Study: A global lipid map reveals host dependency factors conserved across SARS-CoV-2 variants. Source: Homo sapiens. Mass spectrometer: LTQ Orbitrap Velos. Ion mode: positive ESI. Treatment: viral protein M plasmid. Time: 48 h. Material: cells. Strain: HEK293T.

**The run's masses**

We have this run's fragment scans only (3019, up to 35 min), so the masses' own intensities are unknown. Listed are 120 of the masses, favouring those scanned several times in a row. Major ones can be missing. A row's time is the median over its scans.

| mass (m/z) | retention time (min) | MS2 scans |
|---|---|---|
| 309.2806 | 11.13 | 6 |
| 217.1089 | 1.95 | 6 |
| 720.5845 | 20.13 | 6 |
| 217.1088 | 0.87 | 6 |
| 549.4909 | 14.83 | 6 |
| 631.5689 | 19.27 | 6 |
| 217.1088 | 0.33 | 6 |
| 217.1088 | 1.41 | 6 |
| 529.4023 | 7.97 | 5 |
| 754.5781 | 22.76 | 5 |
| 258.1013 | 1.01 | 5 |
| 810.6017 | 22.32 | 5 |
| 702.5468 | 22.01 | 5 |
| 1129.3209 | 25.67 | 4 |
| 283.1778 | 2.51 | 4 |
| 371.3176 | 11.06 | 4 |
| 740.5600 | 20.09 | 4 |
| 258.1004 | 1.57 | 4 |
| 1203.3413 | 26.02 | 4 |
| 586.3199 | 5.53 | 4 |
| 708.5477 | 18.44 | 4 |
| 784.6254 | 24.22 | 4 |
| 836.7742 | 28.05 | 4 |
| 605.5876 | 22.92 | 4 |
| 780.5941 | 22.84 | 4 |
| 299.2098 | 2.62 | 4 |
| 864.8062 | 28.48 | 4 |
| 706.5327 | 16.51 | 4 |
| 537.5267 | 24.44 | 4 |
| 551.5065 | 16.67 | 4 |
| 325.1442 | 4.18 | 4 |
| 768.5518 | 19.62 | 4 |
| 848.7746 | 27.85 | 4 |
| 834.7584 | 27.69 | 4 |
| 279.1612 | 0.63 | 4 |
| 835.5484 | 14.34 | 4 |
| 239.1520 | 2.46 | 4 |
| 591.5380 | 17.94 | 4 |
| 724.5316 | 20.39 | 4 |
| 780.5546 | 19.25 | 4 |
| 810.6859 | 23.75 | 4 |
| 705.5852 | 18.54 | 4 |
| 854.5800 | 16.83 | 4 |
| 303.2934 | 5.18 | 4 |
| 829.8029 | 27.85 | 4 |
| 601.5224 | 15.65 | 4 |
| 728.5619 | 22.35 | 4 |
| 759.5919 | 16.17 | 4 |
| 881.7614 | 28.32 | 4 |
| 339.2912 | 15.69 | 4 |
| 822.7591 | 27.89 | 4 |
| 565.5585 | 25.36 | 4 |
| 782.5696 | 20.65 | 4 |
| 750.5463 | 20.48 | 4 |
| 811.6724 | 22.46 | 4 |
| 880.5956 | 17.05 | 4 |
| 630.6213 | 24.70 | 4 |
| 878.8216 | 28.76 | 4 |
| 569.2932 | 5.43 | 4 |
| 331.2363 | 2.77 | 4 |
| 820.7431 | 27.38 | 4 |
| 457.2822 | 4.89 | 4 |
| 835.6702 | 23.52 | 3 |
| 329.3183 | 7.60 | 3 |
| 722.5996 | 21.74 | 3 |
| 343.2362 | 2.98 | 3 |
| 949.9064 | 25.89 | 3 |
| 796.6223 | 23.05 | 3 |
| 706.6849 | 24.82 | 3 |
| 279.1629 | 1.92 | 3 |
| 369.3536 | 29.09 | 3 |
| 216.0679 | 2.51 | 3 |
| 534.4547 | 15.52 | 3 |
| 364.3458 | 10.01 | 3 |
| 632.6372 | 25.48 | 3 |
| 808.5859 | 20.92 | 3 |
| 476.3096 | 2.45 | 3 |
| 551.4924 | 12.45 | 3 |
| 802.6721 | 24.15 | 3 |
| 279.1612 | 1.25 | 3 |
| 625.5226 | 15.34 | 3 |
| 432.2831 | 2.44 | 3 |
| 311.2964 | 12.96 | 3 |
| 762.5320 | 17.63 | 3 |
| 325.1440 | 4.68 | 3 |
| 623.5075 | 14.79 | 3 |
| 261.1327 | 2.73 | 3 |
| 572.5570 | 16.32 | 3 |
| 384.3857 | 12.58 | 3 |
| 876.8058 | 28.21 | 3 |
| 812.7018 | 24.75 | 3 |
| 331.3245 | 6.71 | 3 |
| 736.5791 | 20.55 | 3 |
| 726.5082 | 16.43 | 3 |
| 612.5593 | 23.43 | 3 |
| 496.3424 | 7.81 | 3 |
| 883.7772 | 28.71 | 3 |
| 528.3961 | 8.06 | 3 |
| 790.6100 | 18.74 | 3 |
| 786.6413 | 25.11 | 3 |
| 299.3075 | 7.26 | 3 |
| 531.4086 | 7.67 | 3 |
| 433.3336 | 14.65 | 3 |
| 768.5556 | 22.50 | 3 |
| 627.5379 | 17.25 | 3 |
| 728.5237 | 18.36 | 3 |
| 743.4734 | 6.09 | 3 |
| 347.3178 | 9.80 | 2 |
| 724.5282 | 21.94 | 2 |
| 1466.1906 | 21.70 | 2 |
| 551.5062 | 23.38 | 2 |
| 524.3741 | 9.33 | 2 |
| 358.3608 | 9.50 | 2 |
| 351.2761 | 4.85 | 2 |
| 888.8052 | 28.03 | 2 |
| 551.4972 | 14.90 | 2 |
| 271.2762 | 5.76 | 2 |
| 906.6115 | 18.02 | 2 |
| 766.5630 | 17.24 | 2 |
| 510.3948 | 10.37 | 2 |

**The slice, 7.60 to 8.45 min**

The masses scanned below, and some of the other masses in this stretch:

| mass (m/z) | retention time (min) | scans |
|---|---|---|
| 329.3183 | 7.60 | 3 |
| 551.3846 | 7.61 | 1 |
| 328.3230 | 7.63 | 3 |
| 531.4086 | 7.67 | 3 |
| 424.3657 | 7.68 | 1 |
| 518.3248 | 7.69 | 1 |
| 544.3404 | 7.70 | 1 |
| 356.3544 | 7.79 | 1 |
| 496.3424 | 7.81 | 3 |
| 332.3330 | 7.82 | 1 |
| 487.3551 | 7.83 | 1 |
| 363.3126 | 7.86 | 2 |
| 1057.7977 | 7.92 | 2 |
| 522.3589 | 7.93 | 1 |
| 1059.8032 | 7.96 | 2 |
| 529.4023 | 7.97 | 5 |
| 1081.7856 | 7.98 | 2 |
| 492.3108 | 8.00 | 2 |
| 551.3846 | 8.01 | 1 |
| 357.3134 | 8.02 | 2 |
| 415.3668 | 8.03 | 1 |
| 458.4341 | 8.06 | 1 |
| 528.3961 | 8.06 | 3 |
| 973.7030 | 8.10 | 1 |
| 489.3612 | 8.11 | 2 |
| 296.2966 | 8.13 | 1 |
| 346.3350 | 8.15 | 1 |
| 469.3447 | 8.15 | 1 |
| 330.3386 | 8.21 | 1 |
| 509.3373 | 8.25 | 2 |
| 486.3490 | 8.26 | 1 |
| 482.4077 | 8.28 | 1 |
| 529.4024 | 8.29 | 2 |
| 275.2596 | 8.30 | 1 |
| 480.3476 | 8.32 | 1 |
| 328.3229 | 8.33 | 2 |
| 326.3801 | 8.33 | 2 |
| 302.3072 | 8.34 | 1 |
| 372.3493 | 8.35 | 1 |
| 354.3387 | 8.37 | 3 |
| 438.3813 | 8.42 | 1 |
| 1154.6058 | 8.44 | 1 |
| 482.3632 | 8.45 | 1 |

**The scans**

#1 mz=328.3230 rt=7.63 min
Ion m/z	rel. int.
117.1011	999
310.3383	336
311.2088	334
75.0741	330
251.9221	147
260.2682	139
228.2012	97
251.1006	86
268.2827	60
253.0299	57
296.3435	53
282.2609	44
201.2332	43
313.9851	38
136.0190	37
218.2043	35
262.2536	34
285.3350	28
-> Best ion formula, uncertain: C20H42NO2+. Much of the strong signal is not assigned to this ion.

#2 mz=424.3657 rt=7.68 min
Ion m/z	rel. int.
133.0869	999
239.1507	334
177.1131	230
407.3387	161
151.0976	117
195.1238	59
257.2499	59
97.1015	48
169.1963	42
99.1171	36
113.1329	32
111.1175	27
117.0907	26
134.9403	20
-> [M+NH4]+ of C22H46O6; probably Laureth-5, CCCCCCCCCCCCOCCOCCOCCOCCOCCO or a near isomer. (p = 0.76).
Assigned peaks:
- 97.1015 = C7H13+
- 151.0976 = C6H15O4+
- 169.1963 = C12H25+
- 195.1238 = C8H19O5+
- 239.1507 = C10H23O6+
- 407.3387 = C22H47O6+

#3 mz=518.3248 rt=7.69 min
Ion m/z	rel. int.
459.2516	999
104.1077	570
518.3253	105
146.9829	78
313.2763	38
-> Likely the lipid LPC 16:0 (C24H50NO7P, [M+Na]+). (p = 0.73).
Assigned peaks:
- 104.1077 = C5H14NO+
- 146.9829 = C2H5NaO4P+
- 459.2516 = C21H41NaO7P+
- 518.3253 = precursor

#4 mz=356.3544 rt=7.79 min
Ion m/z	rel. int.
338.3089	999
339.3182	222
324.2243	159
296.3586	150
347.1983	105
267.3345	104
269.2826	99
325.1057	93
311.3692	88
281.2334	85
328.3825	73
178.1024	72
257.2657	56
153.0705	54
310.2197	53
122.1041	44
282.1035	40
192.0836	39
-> Best ion formula, uncertain: C22H46NO2+. Much of the strong signal is not assigned to this ion.

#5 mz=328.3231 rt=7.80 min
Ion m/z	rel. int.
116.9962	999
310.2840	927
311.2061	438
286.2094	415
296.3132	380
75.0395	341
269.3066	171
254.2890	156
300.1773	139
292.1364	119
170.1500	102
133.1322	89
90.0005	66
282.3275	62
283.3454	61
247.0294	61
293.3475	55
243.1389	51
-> Best ion formula, uncertain: C20H42NO2+. Much of the strong signal is not assigned to this ion.

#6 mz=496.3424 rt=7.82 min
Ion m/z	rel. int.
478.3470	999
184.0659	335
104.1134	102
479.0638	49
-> Best ion formula, uncertain: C24H51NO7P+. Much of the strong signal is not assigned to this ion.

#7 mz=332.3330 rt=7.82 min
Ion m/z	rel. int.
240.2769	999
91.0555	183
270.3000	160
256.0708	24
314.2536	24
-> Best ion formula, uncertain: C23H42N+. Much of the strong signal is not assigned to this ion.

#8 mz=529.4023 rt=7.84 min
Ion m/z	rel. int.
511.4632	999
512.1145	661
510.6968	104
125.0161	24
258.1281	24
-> Best ion formula, uncertain: C32H53N2O4+. Much of the strong signal is not assigned to this ion.

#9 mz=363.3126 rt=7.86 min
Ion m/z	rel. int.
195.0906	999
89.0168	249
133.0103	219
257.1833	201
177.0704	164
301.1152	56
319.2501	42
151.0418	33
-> The ion is C20H43O5+. A better scan would help confirm this. Much of the strong signal is not assigned to this ion.

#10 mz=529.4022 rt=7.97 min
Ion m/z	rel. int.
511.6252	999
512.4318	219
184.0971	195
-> The ion is C32H53N2O4+. A better scan would help confirm this. Much of the strong signal is not assigned to this ion.

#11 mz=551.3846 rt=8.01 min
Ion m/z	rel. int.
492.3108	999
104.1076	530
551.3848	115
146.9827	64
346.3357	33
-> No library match. No confident formula. Mass differences fit C3H9N to 492.3108. By mass alone: 104.1076 C5H14NO+. Commonly read as 104.1076 (choline), though other structures fit.

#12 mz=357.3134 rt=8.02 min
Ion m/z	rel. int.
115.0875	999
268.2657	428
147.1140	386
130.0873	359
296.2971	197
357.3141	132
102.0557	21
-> C20H41N2O3+; most likely C20H40N2O3 as [M+H]+. No structure assigned. (p = 0.98).
Chance of each structure for C20H40N2O3 [M+H]+:
- N6-myristoyl lysine, CCCCCCCCCCCCCC(=O)NCCCCC(N)C(=O)O (0.24)
- 2,5-diaminopentanoic acid pentadecanoic acid, CCCCCCCCCCCCCCC(=O)NC(CCCN)C(=O)O (0.13)
- Lys-C14:0, CCCCCCCCCCCCCC(=O)NC(CCCCN)C(=O)O (0.13)
- not listed (0.50)
Assigned peaks:
- 115.0875 = C5H11N2O+
- 130.0873 = C6H12NO2+
- 147.1140 = C6H15N2O2+
- 268.2657 = C17H34NO+
- 296.2971 = C19H38NO+
- 357.3141 = precursor

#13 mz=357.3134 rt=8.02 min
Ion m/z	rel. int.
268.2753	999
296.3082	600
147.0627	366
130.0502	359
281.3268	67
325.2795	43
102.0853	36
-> The ion is C20H41N2O3+. A better scan would help confirm this.

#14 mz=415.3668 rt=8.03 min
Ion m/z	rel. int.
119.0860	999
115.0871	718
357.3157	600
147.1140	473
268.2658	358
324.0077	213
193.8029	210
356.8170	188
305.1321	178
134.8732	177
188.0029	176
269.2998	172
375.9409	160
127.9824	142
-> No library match. No confident formula. By mass alone: 147.1140 C6H15N2O2+, 119.0860 C9H11+, 115.0871 C5H11N2O+.

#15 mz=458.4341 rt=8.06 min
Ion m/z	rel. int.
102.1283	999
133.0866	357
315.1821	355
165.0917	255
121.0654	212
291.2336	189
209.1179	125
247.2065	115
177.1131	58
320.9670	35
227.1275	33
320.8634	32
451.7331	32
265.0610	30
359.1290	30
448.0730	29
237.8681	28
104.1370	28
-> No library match. No confident formula. By mass alone: 133.0866 C6H13O3+, 121.0654 C8H9O+, 102.1283 C6H16N+. Commonly read as 133.0866 (polyethylene glycol unit), though other structures fit.

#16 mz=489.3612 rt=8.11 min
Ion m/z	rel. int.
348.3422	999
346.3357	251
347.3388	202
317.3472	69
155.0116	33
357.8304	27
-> Best ion formula, uncertain: C30H49O5+. A better scan would help confirm this. Much of the strong signal is not assigned to this ion.

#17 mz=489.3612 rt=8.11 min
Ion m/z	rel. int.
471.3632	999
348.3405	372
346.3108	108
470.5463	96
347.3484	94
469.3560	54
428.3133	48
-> The ion is C30H49O5+. A better scan would help confirm this. Much of the strong signal is not assigned to this ion.

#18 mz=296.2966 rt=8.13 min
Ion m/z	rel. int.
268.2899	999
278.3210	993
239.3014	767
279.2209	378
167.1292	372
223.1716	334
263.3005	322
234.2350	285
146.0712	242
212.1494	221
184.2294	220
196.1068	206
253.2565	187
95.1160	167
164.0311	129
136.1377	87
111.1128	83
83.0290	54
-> Best ion formula, uncertain: C19H38NO+. A better scan would help confirm this. Much of the strong signal is not assigned to this ion.

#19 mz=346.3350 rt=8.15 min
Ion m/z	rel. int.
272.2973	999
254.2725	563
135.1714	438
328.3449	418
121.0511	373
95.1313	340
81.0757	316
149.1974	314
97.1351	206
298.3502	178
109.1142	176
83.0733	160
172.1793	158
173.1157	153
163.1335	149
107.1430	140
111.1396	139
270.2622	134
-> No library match. No confident formula. By mass alone: 121.0511 C5H5N4+.

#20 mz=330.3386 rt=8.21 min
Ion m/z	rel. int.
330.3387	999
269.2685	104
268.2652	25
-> The ion is C20H44NO2+. A better scan would help confirm this.

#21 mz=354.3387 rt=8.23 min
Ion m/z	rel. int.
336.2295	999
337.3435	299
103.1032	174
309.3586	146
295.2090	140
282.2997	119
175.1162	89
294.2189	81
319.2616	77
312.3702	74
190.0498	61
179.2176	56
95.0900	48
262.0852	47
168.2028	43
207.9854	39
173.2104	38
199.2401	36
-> Best ion formula, uncertain: C22H44NO2+. A better scan would help confirm this. Much of the strong signal is not assigned to this ion.

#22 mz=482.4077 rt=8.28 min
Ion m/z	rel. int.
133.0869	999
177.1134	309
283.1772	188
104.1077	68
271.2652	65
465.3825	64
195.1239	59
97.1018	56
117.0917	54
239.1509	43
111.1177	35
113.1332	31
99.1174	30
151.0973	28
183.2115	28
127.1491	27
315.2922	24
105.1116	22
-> C25H56NO7+; most likely C25H52O7 as [M+NH4]+. No structure assigned. (p = 0.86).
Chance of each structure for C25H52O7 [M+NH4]+:
- CCCCCCCCCCCCCOCCOCCOCCOCCOCCOCCO (0.20)
- CCCCCCCCCCCC(C)OCCOCCOCCOCCOCCOCCO (in silico) (0.08)
- not listed (0.72)
Assigned peaks:
- 97.1018 = C7H13+
- 117.0917 = C6H13O2+
- 195.1239 = C8H19O5+
- 239.1509 = C10H23O6+
- 283.1772 = C12H27O7+
- 465.3825 = C25H53O7+

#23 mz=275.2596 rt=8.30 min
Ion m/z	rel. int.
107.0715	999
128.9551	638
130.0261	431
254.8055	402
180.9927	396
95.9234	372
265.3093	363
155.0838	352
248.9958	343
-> Best ion formula, uncertain: C16H35O3+. A better scan would help confirm this.

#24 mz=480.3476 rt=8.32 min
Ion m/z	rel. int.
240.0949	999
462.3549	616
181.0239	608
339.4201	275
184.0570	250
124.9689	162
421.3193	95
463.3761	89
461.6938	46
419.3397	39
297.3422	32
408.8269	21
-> Best ion formula, uncertain: C24H51NO6P+. Much of the strong signal is not assigned to this ion.

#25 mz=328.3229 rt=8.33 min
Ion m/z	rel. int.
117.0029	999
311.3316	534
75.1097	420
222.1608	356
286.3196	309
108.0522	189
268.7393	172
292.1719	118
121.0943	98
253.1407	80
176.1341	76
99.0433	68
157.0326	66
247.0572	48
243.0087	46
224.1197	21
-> The ion is C20H42NO2+. Much of the strong signal is not assigned to this ion.

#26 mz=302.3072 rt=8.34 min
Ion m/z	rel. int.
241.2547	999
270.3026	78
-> The ion is C18H40NO2+. A better scan would help confirm this. (p = 0.97).
Assigned peaks:
- 241.2547 = C16H33O+

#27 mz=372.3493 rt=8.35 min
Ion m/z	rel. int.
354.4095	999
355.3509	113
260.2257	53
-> Best ion formula, uncertain: C22H46NO3+. A better scan would help confirm this. Much of the strong signal is not assigned to this ion.

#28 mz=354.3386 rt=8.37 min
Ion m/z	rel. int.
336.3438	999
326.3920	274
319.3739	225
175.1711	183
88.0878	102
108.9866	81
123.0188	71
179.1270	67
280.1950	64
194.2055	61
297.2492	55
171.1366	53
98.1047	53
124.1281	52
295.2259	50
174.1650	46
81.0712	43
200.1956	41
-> Best ion formula, uncertain: C22H44NO2+. Much of the strong signal is not assigned to this ion.

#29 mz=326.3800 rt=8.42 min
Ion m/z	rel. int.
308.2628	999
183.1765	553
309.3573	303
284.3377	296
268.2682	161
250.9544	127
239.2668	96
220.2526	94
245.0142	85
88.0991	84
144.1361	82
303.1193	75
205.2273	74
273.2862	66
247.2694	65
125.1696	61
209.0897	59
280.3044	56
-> Best ion formula, uncertain: C22H48N+. Much of the strong signal is not assigned to this ion.

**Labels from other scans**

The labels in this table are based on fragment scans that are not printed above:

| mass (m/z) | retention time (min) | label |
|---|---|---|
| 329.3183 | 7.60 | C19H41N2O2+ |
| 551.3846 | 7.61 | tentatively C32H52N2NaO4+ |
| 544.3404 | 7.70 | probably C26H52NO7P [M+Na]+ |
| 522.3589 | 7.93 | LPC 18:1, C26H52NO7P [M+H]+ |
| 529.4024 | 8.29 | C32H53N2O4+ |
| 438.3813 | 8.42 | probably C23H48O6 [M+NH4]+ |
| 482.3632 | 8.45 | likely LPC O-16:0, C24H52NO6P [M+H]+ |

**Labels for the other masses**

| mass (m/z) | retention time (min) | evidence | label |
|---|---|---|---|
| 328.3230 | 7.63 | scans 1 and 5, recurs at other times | tentatively C20H42NO2+ (the spectrum may be mixed) (perhaps background, or a peak's tail) |
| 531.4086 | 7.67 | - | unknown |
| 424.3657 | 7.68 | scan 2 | likely Laureth-5 or an isomer, C22H46O6 [M+NH4]+, usually a lab contaminant |
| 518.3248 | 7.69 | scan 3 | likely LPC 16:0, C24H50NO7P [M+Na]+ |
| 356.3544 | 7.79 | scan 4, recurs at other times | tentatively C22H46NO2+ (the spectrum may be mixed) (perhaps background, or a peak's tail) |
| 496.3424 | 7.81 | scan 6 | tentatively C24H51NO7P+ (the spectrum may be mixed) |
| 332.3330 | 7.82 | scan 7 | tentatively C23H42N+ (the spectrum may be mixed) |
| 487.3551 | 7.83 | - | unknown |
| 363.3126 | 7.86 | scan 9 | probably C20H43O5+ (the spectrum may be mixed) |
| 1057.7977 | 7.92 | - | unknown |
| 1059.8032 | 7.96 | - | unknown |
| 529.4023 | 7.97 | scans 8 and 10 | tentatively C32H53N2O4+ (the spectrum may be mixed) |
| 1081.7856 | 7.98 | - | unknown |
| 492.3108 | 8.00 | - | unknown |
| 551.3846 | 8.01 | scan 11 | unknown |
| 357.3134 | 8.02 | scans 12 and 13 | probably C20H40N2O3 [M+H]+ |
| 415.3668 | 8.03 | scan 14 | unknown |
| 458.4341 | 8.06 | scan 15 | unknown |
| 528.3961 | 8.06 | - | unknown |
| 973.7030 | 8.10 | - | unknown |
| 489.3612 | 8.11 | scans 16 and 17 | tentatively C30H49O5+ (the spectrum may be mixed) |
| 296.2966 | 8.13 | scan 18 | tentatively C19H38NO+ (the spectrum may be mixed) |
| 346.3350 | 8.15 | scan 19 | unknown |
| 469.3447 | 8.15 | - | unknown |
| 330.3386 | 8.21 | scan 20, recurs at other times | probably C20H44NO2+ (perhaps background, or a peak's tail) |
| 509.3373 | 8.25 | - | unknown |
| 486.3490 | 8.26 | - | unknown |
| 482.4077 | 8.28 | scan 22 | probably C25H52O7 [M+NH4]+ |
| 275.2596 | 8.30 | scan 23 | tentatively C16H35O3+ |
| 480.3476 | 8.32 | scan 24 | tentatively C24H51NO6P+ (the spectrum may be mixed) |
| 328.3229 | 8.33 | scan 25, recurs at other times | probably C20H42NO2+ (the spectrum may be mixed) (perhaps background, or a peak's tail) |
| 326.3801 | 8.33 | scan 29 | tentatively C22H48N+ (the spectrum may be mixed) |
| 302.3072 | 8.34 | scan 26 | probably C18H40NO2+ |
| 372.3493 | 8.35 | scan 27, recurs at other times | tentatively C22H46NO3+ (the spectrum may be mixed) (perhaps background, or a peak's tail) |
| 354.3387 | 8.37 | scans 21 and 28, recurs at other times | tentatively C22H44NO2+ (the spectrum may be mixed) (perhaps background, or a peak's tail) |
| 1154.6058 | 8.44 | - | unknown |